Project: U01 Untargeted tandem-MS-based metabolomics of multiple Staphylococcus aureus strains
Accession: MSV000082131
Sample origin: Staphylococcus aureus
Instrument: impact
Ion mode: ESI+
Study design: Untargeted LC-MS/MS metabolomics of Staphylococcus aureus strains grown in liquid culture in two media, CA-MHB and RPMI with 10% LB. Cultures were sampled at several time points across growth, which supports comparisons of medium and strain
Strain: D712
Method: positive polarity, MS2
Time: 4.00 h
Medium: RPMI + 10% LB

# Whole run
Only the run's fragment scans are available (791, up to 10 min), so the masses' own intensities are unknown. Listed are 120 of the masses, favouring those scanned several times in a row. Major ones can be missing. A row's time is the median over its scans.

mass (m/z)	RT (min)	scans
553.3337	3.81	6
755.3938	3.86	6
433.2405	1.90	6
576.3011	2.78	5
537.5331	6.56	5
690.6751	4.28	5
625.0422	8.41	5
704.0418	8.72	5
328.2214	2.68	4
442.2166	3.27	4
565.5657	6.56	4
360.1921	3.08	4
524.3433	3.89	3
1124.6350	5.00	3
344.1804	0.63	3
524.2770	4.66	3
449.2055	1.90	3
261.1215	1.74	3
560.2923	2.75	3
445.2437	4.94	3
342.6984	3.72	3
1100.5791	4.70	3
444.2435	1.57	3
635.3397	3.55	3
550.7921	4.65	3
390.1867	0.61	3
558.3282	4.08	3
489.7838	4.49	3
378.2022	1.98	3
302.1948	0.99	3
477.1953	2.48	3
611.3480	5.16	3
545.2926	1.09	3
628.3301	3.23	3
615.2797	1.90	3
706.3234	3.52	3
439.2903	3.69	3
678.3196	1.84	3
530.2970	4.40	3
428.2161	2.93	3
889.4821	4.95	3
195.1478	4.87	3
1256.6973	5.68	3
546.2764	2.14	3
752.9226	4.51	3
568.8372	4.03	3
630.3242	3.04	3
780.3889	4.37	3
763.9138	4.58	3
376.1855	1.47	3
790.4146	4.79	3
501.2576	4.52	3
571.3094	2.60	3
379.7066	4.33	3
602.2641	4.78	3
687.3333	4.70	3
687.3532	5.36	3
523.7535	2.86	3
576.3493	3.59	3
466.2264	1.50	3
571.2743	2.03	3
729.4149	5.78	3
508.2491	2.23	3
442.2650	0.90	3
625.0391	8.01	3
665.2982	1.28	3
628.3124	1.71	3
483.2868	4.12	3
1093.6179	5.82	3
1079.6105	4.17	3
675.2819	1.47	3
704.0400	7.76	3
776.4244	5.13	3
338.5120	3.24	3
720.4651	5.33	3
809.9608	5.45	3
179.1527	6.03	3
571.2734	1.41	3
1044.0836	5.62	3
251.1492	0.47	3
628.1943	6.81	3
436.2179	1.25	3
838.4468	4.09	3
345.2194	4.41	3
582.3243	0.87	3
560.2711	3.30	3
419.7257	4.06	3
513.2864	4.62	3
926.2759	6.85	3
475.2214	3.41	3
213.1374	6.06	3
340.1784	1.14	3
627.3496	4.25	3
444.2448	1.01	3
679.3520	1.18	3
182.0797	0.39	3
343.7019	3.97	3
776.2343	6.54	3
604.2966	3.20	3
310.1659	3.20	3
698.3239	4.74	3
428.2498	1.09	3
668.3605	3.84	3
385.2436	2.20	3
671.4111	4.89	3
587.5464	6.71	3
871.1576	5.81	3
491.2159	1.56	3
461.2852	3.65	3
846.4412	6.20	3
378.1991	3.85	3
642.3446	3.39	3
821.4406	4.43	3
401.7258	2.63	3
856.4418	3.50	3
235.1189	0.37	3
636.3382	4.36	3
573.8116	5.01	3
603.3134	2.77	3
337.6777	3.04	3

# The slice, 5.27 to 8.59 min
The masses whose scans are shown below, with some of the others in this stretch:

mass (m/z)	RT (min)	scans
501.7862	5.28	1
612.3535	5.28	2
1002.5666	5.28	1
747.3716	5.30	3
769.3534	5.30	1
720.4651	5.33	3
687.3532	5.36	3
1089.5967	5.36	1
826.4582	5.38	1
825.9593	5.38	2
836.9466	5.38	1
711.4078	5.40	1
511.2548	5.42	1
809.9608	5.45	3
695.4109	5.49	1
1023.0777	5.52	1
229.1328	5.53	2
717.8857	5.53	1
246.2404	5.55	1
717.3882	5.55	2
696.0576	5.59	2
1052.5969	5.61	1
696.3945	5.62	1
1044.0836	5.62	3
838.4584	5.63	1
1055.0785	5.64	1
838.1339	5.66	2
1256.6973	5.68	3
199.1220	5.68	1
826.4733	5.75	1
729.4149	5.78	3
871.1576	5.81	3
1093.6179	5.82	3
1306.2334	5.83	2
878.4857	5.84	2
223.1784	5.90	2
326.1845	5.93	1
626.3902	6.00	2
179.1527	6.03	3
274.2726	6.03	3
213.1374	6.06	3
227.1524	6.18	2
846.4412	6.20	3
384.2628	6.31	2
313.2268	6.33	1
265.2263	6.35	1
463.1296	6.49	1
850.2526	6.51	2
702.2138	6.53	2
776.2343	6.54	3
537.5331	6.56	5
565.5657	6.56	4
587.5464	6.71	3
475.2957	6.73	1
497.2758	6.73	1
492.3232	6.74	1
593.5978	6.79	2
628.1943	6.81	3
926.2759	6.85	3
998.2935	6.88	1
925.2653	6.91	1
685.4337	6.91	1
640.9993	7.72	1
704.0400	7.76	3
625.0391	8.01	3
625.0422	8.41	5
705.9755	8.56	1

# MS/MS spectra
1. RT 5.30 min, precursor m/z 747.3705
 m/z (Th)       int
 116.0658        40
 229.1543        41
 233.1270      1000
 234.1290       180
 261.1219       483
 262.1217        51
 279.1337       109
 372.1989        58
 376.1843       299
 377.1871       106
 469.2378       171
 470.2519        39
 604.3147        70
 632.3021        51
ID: C39H51N6O9+; most likely C39H50N6O9 as [M+H]+. No structure assigned. Likely class: Polypeptides.
Assigned peaks:
- m/z 229.1543 C11H21N2O3+
- m/z 233.1270 C13H17N2O2+
- m/z 261.1219 C14H17N2O3+
- m/z 262.1217 C18H16NO+
- m/z 376.1843 C19H26N3O5+
- m/z 632.3021 C34H42N5O7+

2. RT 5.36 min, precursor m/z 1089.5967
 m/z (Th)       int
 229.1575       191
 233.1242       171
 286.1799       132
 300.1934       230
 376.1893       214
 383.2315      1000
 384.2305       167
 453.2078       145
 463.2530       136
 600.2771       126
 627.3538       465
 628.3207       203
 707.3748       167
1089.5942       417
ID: C55H81N10O13+; most likely C55H80N10O13 as [M+H]+. No structure assigned.
Possible structures for C55H80N10O13 [M+H]+ (probability):
- CCC(C)C(NC(=O)C1CCCN1C(=O)CNC(=O)C1CCCN1C(=O)C(Cc1ccccc1)NC(=O)C1CCCN1C(=O)C(Cc1ccc(O)cc1)NC(=O)C(NC(=O)C(CC(C)C)NC(=O)C(N)CO)C(C)C)C(=O)O: 10%
- not listed: 90%
Assigned peaks:
- m/z 229.1575 C16H21O+
- m/z 1089.5942 C55H81N10O13+ (precursor)

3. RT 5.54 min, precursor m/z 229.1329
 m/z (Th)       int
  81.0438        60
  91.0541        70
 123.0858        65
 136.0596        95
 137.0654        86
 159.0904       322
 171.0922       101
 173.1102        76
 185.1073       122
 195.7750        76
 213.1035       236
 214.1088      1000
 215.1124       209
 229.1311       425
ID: Tentative composition C14H17N2O+. This scan alone may not settle the call.
Possible structures for C14H16N2O [M+H]+ (probability):
- 7-methoxy-1,2,3,4-tetrahydroacridin-9-amine, COc1ccc2nc3c(c(N)c2c1)CCCC3: 7%
- 1-ethyl-6-methoxy-3H,4H,9H-pyrido[3,4-b]indole, CCC1=NCCc2c1[nH]c1ccc(OC)cc21: 3%
- not listed: 90%
Assigned peaks:
- m/z 81.0438 C4H5N2+
- m/z 91.0541 C7H7+
- m/z 159.0904 C10H11N2+
- m/z 185.1073 C12H13N2+
- m/z 229.1311 C14H17N2O+ (precursor)

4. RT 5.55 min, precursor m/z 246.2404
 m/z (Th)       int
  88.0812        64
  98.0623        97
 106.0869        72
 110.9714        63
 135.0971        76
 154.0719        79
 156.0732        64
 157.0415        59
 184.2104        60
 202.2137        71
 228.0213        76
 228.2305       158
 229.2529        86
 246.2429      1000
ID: Composition C14H32NO2+; not identified further. This scan alone may not settle the call.

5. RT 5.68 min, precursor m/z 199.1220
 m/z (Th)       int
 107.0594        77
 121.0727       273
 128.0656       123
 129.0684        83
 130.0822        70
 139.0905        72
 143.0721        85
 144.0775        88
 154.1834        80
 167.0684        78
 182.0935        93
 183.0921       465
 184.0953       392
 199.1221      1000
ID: Composition C13H15N2+; not identified further. This scan alone may not settle the call.

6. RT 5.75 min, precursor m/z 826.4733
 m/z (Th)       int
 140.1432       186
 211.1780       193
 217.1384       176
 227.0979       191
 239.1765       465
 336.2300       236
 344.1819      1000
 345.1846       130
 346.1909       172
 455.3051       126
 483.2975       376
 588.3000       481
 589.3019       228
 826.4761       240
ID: C42H64N7O10+; most likely C42H63N7O10 as [M+H]+. No structure assigned. Likely class: Carboxylic acids and derivatives.
Assigned peaks:
- m/z 140.1432 C9H18N+
- m/z 211.1780 C12H23N2O+
- m/z 217.1384 C7H17N6O2+
- m/z 227.0979 C5H15N4O6+
- m/z 239.1765 C18H23+

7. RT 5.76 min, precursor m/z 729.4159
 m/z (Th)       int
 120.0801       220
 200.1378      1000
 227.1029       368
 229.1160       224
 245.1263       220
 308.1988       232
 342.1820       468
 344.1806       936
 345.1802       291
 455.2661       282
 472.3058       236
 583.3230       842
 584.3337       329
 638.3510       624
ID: Precursor loses C3H9NO2 to 638.3510. Small ions: 120.0801 C8H10N+. Often a marker: 120.0801 (phenylalanine immonium); isomers are possible.

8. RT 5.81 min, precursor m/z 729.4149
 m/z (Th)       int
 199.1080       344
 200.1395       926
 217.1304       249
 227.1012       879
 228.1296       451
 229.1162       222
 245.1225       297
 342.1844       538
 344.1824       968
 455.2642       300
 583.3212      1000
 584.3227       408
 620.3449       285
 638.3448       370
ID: Precursor loses C3H9NO2 to 638.3448.

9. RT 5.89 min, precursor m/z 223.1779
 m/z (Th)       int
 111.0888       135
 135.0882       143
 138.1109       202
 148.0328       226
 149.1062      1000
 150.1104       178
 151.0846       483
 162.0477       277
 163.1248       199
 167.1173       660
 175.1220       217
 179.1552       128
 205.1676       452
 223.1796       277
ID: Unassigned.

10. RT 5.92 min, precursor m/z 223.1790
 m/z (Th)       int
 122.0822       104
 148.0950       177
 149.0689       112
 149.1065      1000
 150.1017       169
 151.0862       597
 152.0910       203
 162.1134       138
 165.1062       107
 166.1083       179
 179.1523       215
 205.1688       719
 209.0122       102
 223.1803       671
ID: Tentative composition C13H23N2O+. This scan alone may not settle the call.
Assigned peaks:
- m/z 149.1065 C9H13N2+
- m/z 151.0862 C8H11N2O+
- m/z 179.1523 C11H19N2+
- m/z 205.1688 C13H21N2+
- m/z 223.1803 C13H23N2O+ (precursor)

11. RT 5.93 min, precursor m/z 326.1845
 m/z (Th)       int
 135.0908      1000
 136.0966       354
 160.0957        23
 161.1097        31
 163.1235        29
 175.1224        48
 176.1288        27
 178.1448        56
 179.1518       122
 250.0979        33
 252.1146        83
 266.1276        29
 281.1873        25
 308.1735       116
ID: C19H24N3O2+; most likely C19H23N3O2 as [M+H]+. No structure assigned. Likely class: Indoles and derivatives.
Possible structures for C19H23N3O2 [M+H]+ (probability):
- Cc1nc(CC(C)C)c(CC2(O)C(=O)Nc3ccccc32)nc1C (in silico): 15%
- not listed: 85%
Assigned peaks:
- m/z 135.0908 C8H11N2+
- m/z 175.1224 C11H15N2+
- m/z 179.1518 C11H19N2+
- m/z 308.1735 C19H22N3O+

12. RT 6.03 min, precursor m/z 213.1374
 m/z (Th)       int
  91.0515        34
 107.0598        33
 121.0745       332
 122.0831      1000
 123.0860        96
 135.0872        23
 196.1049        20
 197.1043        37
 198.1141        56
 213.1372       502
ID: C14H17N2+; most likely C14H16N2 as [M+H]+. No structure assigned.
Possible structures for C14H16N2 [M+H]+ (probability):
- 3,5-dimethyl-2-(2-phenylethyl)pyrazine, Cc1cnc(CCc2ccccc2)c(C)n1: 9%
- 2,5-dimethyl-3-(2-phenylethyl)pyrazine, Cc1cnc(C)c(CCc2ccccc2)n1 (in silico): 3%
- not listed: 88%
Assigned peaks:
- m/z 121.0745 C7H9N2+
- m/z 213.1372 C14H17N2+ (precursor)

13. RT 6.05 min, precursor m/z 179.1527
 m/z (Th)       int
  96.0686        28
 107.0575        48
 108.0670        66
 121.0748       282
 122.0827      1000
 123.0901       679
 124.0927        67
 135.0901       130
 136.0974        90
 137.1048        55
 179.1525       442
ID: C11H19N2+; most likely C11H18N2 as [M+H]+. No structure assigned. Likely class: Diazines.
Possible structures for C11H18N2 [M+H]+ (probability):
- Cc1cnc(C)c(CCC(C)C)n1: 48%
- 3,5-dimethyl-2-(3-methylbutyl)pyrazine, Cc1cnc(CCC(C)C)c(C)n1: 12%
- 5-Isopentyl-2,3-dimethylpyrazine, Cc1ncc(CCC(C)C)nc1C: 4%
- not listed: 36%
Assigned peaks:
- m/z 121.0748 C7H9N2+
- m/z 123.0901 C7H11N2+
- m/z 135.0901 C8H11N2+
- m/z 179.1525 C11H19N2+ (precursor)

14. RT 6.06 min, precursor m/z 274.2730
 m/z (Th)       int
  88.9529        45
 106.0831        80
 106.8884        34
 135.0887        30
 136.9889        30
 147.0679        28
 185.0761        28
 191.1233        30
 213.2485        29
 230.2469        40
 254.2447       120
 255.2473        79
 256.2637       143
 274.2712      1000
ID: Tentative composition C16H36NO2+.

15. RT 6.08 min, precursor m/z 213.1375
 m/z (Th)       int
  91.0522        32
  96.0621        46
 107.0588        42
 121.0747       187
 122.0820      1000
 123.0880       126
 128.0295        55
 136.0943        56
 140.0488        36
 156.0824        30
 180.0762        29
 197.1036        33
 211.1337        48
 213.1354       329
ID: Tentative formulas, best first: C14H17N2+ 0.80. If right, neutral C14H16N2, [M+H]+. Under C14H17N2+: assigned ions: 121.0747 C7H9N2+, 107.0588 C6H7N2+.

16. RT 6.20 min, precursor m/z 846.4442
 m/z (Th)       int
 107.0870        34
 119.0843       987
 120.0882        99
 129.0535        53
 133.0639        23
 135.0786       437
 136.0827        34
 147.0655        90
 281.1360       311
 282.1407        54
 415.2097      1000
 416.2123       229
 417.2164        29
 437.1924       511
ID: Tentative composition C48H64NO12+. This ion alone may not settle the call.
Assigned peaks:
- m/z 119.0843 C9H11+
- m/z 129.0535 C6H9O3+
- m/z 135.0786 C9H11O+
- m/z 147.0655 C6H11O4+
- m/z 281.1360 C15H21O5+
- m/z 415.2097 C24H31O6+
- m/z 437.1924 C26H29O6+

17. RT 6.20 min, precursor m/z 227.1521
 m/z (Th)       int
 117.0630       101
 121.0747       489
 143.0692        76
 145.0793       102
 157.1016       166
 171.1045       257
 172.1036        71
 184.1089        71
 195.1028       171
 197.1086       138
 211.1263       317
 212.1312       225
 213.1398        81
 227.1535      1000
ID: Tentative composition C15H19N2+. This scan alone may not settle the call.

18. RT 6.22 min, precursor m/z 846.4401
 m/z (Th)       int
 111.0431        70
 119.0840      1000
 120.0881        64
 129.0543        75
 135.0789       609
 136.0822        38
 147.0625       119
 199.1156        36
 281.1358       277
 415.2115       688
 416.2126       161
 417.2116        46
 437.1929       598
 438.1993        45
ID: Tentative composition C48H64NO12+. This ion alone may not settle the call.
Assigned peaks:
- m/z 111.0431 C6H7O2+
- m/z 119.0840 C9H11+
- m/z 129.0543 C6H9O3+
- m/z 135.0789 C9H11O+
- m/z 281.1358 C15H21O5+
- m/z 437.1929 C26H29O6+

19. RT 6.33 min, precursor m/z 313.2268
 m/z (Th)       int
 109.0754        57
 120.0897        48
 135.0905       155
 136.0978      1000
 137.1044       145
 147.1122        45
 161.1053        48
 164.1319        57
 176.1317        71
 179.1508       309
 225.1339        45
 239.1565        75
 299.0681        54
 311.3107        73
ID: Tentative composition C20H29N2O+.
Assigned peaks:
- m/z 109.0754 C6H9N2+
- m/z 135.0905 C8H11N2+
- m/z 161.1053 C10H13N2+

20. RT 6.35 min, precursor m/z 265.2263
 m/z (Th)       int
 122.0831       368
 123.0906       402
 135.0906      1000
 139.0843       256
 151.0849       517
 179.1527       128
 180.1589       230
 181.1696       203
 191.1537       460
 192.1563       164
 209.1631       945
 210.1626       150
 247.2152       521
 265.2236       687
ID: C16H29N2O+; most likely C16H28N2O as [M+H]+. No structure assigned.
Assigned peaks:
- m/z 123.0906 C7H11N2+
- m/z 135.0906 C8H11N2+
- m/z 139.0843 C7H11N2O+
- m/z 151.0849 C8H11N2O+
- m/z 179.1527 C11H19N2+
- m/z 181.1696 C11H21N2+
- m/z 191.1537 C12H19N2+
- m/z 209.1631 C12H21N2O+
- m/z 247.2152 C16H27N2+
- m/z 265.2236 C16H29N2O+ (precursor)

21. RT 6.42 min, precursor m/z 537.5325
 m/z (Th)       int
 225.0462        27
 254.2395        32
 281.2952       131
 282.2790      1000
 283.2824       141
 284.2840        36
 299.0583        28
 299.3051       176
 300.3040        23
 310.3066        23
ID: Tentatively N-[2-(hexadecanoylamino)ethyl]hexadecanamide, CCCCCCCCCCCCCCCC(=O)NCCNC(=O)CCCCCCCCCCCCCCC or a related isomer (C34H68N2O2, [M+H]+). Likely class: Fatty Acyls.
Assigned peaks:
- m/z 281.2952 C18H37N2+
- m/z 282.2790 C18H36NO+
- m/z 299.3051 C18H39N2O+

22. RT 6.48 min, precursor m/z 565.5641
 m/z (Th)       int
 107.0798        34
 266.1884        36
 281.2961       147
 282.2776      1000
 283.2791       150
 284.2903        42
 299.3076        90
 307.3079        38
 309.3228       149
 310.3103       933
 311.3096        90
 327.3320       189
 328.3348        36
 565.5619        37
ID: Likely N-[2-(hexadecanoylamino)ethyl]octadecanamide, CCCCCCCCCCCCCCCCCC(=O)NCCNC(=O)CCCCCCCCCCCCCCC or a close isomer (C36H72N2O2, [M+H]+). Likely class: Fatty Acyls.
Assigned peaks:
- m/z 282.2776 C18H36NO+
- m/z 284.2903 C18H38NO+
- m/z 309.3228 C20H41N2+
- m/z 310.3103 C20H40NO+
- m/z 327.3320 C20H43N2O+
- m/z 565.5619 C36H73N2O2+ (precursor)

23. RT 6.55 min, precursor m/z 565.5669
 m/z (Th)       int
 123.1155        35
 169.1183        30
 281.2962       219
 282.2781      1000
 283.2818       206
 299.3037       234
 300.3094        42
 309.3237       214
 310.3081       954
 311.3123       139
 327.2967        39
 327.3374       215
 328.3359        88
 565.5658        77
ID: Likely N-[2-(hexadecanoylamino)ethyl]octadecanamide, CCCCCCCCCCCCCCCCCC(=O)NCCNC(=O)CCCCCCCCCCCCCCC or a close isomer (C36H72N2O2, [M+H]+). Likely class: Fatty Acyls.
Assigned peaks:
- m/z 282.2781 C18H36NO+
- m/z 299.3037 C18H39N2O+
- m/z 309.3237 C20H41N2+
- m/z 310.3081 C20H40NO+
- m/z 327.3374 C20H43N2O+
- m/z 565.5658 C36H73N2O2+ (precursor)

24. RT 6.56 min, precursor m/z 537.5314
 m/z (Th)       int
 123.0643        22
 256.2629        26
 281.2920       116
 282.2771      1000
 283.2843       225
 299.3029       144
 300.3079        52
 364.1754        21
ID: Tentatively N-[2-(hexadecanoylamino)ethyl]hexadecanamide, CCCCCCCCCCCCCCCC(=O)NCCNC(=O)CCCCCCCCCCCCCCC or a related isomer (C34H68N2O2, [M+H]+). Likely class: Fatty Acyls.
Assigned peaks:
- m/z 281.2920 C18H37N2+
- m/z 282.2771 C18H36NO+
- m/z 299.3029 C18H39N2O+

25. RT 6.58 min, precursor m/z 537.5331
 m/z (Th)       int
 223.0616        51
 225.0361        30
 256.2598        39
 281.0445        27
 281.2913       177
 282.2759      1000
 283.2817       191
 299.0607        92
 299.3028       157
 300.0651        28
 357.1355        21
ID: Likely N-[2-(hexadecanoylamino)ethyl]hexadecanamide, CCCCCCCCCCCCCCCC(=O)NCCNC(=O)CCCCCCCCCCCCCCC or a close isomer (C34H68N2O2, [M+H]+). Likely class: Fatty Acyls.
Assigned peaks:
- m/z 281.2913 C18H37N2+
- m/z 282.2759 C18H36NO+
- m/z 299.3028 C18H39N2O+

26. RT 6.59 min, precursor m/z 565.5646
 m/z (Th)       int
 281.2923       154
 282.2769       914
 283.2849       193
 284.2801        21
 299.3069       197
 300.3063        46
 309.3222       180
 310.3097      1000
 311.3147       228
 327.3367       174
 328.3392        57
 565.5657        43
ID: Likely N-[2-(hexadecanoylamino)ethyl]octadecanamide, CCCCCCCCCCCCCCCCCC(=O)NCCNC(=O)CCCCCCCCCCCCCCC or a close isomer (C36H72N2O2, [M+H]+). Likely class: Fatty Acyls.
Assigned peaks:
- m/z 281.2923 C18H37N2+
- m/z 282.2769 C18H36NO+
- m/z 309.3222 C20H41N2+
- m/z 310.3097 C20H40NO+
- m/z 327.3367 C20H43N2O+
- m/z 565.5657 C36H73N2O2+ (precursor)

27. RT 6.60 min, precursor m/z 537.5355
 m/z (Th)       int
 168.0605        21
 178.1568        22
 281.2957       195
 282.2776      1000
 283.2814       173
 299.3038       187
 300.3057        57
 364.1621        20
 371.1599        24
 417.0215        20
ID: Tentatively N-[2-(hexadecanoylamino)ethyl]hexadecanamide, CCCCCCCCCCCCCCCC(=O)NCCNC(=O)CCCCCCCCCCCCCCC or a related isomer (C34H68N2O2, [M+H]+). This scan alone may not settle the call.
Assigned peaks:
- m/z 282.2776 C18H36NO+
- m/z 299.3038 C18H39N2O+

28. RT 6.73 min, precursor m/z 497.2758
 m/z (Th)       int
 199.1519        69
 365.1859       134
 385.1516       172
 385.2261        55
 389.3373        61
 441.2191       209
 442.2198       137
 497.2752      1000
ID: C28H43NaO4P+; most likely C28H43O4P as [M+Na]+. No structure assigned. Likely class: Organic phosphoric acids and derivatives. This ion alone may not settle the call.
Assigned peaks:
- m/z 385.1516 C20H27NaO4P+
- m/z 497.2752 C28H43NaO4P+ (precursor)

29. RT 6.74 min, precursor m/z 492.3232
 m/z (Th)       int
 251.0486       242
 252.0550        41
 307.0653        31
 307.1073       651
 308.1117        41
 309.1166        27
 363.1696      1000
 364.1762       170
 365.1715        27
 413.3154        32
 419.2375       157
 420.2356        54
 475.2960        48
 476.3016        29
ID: Appears at about the same time as scan 28, and together they fit one molecule, C28H43O4P, as [M+Na]+ there and [M+NH4]+ here. [M+NH4]+ of C28H43O4P; best candidate, uncertain: bis(2,4-ditert-butylphenyl) hydrogen phosphate, CC(C)(C)c1ccc(OP(=O)(O)Oc2ccc(C(C)(C)C)cc2C(C)(C)C)c(C(C)(C)C)c1. Likely class: Organic phosphoric acids and derivatives.
Possible structures for C28H43O4P [M+NH4]+ (probability):
- bis(2,4-ditert-butylphenyl) hydrogen phosphate, CC(C)(C)c1ccc(OP(=O)(O)Oc2ccc(C(C)(C)C)cc2C(C)(C)C)c(C(C)(C)C)c1: 62%
- bis(2,6-ditert-butylphenyl) hydrogen phosphate, CC(C)(C)c1cccc(C(C)(C)C)c1OP(=O)(O)Oc1c(C(C)(C)C)cccc1C(C)(C)C: 4%
- bis(3,5-ditert-butylphenyl) hydrogen phosphate, CC(C)(C)c1cc(OP(=O)(O)Oc2cc(C(C)(C)C)cc(C(C)(C)C)c2)cc(C(C)(C)C)c1: 3%
- not listed: 31%
Assigned peaks:
- m/z 307.1073 C16H20O4P+
- m/z 363.1696 C20H28O4P+
- m/z 475.2960 C28H44O4P+

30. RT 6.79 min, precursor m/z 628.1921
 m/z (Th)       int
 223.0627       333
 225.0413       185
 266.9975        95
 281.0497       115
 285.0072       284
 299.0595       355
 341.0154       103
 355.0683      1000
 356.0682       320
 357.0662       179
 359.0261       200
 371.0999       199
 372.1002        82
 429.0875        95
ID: The ion is best explained as C27H34NO16+.
Assigned peaks:
- m/z 266.9975 C7H7O11+
- m/z 281.0497 C9H13O10+
- m/z 285.0072 C7H9O12+
- m/z 299.0595 C9H15O11+

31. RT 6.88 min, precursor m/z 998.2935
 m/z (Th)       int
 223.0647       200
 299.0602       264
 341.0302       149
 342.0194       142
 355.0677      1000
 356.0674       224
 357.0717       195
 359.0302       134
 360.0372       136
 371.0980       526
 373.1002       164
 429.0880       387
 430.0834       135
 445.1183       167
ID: Likely siloxane background ion.

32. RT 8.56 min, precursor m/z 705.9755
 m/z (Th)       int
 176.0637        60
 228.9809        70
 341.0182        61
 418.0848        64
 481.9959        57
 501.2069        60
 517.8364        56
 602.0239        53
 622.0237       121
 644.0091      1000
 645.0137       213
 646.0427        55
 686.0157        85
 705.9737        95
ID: Level 4: C19H22FNO20S2 | [M+K]+.
Assigned peaks:
- m/z 622.0237 C19H21KNO20+
- m/z 705.9737 C19H22FKNO20S2+ (precursor)

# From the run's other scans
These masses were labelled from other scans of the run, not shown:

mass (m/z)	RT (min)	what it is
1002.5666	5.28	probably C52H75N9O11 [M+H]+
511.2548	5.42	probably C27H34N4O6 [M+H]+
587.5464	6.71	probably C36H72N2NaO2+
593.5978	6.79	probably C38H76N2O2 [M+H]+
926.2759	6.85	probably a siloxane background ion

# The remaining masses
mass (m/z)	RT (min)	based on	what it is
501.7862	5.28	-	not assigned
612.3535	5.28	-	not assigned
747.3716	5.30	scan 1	probably C39H50N6O9 [M+H]+
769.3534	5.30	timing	probably [M+Na]+ of the molecule that gives 747.3716 (C39H50N6O9)
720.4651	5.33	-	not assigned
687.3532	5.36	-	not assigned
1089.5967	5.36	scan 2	probably C55H80N10O13 [M+H]+
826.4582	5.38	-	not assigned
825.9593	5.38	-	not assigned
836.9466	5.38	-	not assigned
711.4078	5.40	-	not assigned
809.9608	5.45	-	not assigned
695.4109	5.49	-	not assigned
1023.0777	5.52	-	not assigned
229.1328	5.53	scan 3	tentatively C14H17N2O+
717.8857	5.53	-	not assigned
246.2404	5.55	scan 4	probably C14H32NO2+
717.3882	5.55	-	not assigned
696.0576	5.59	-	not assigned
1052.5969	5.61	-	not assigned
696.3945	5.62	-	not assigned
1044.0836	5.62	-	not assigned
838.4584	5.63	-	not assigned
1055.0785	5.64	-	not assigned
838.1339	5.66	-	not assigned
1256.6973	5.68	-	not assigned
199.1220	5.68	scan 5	probably C13H15N2+
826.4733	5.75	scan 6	probably C42H63N7O10 [M+H]+
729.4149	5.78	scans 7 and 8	not assigned
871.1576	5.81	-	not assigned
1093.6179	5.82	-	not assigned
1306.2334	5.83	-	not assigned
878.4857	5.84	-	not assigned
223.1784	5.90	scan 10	tentatively C13H23N2O+
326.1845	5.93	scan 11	probably C19H23N3O2 [M+H]+
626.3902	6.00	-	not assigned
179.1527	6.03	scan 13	probably C11H18N2 [M+H]+
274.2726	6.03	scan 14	tentatively C16H36NO2+
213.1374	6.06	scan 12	probably C14H16N2 [M+H]+
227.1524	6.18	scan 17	tentatively C15H19N2+
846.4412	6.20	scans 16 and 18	tentatively C48H64NO12+
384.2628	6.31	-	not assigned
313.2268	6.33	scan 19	tentatively C20H29N2O+
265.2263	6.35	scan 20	probably C16H28N2O [M+H]+
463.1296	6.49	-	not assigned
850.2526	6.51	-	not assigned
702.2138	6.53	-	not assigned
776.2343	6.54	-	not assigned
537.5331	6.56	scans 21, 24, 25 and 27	likely N-[2-(hexadecanoylamino)ethyl]hexadecanamide or an isomer, C34H68N2O2 [M+H]+, usually a lab contaminant
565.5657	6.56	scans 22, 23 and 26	likely N-[2-(hexadecanoylamino)ethyl]octadecanamide or an isomer, C36H72N2O2 [M+H]+, usually a lab contaminant
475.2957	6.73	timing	probably [M+H]+ of the molecule that gives 492.3232 (C28H43O4P), usually a lab contaminant
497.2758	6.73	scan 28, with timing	probably [M+Na]+ of the molecule that gives 492.3232 (C28H43O4P), usually a lab contaminant
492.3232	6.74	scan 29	tentatively bis(2,4-ditert-butylphenyl) hydrogen phosphate, C28H43O4P [M+NH4]+, usually a lab contaminant
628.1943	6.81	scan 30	C27H34NO16+
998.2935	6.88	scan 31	probably a siloxane background ion
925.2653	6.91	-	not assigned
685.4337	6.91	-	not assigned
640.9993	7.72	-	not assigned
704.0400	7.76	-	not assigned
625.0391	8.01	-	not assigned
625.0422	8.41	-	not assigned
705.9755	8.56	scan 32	probably C19H22FNO20S2 [M+K]+

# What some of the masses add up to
- At 5.30 min, 2 masses probably come from one molecule, C39H50N6O9: 747.3716 [M+H]+ and 769.3534 [M+Na]+.
- At 6.74 min, 3 masses probably come from one molecule, tentatively bis(2,4-ditert-butylphenyl) hydrogen phosphate (C28H43O4P), usually a lab contaminant: 492.3232 [M+NH4]+, 475.2957 [M+H]+ and 497.2758 [M+Na]+.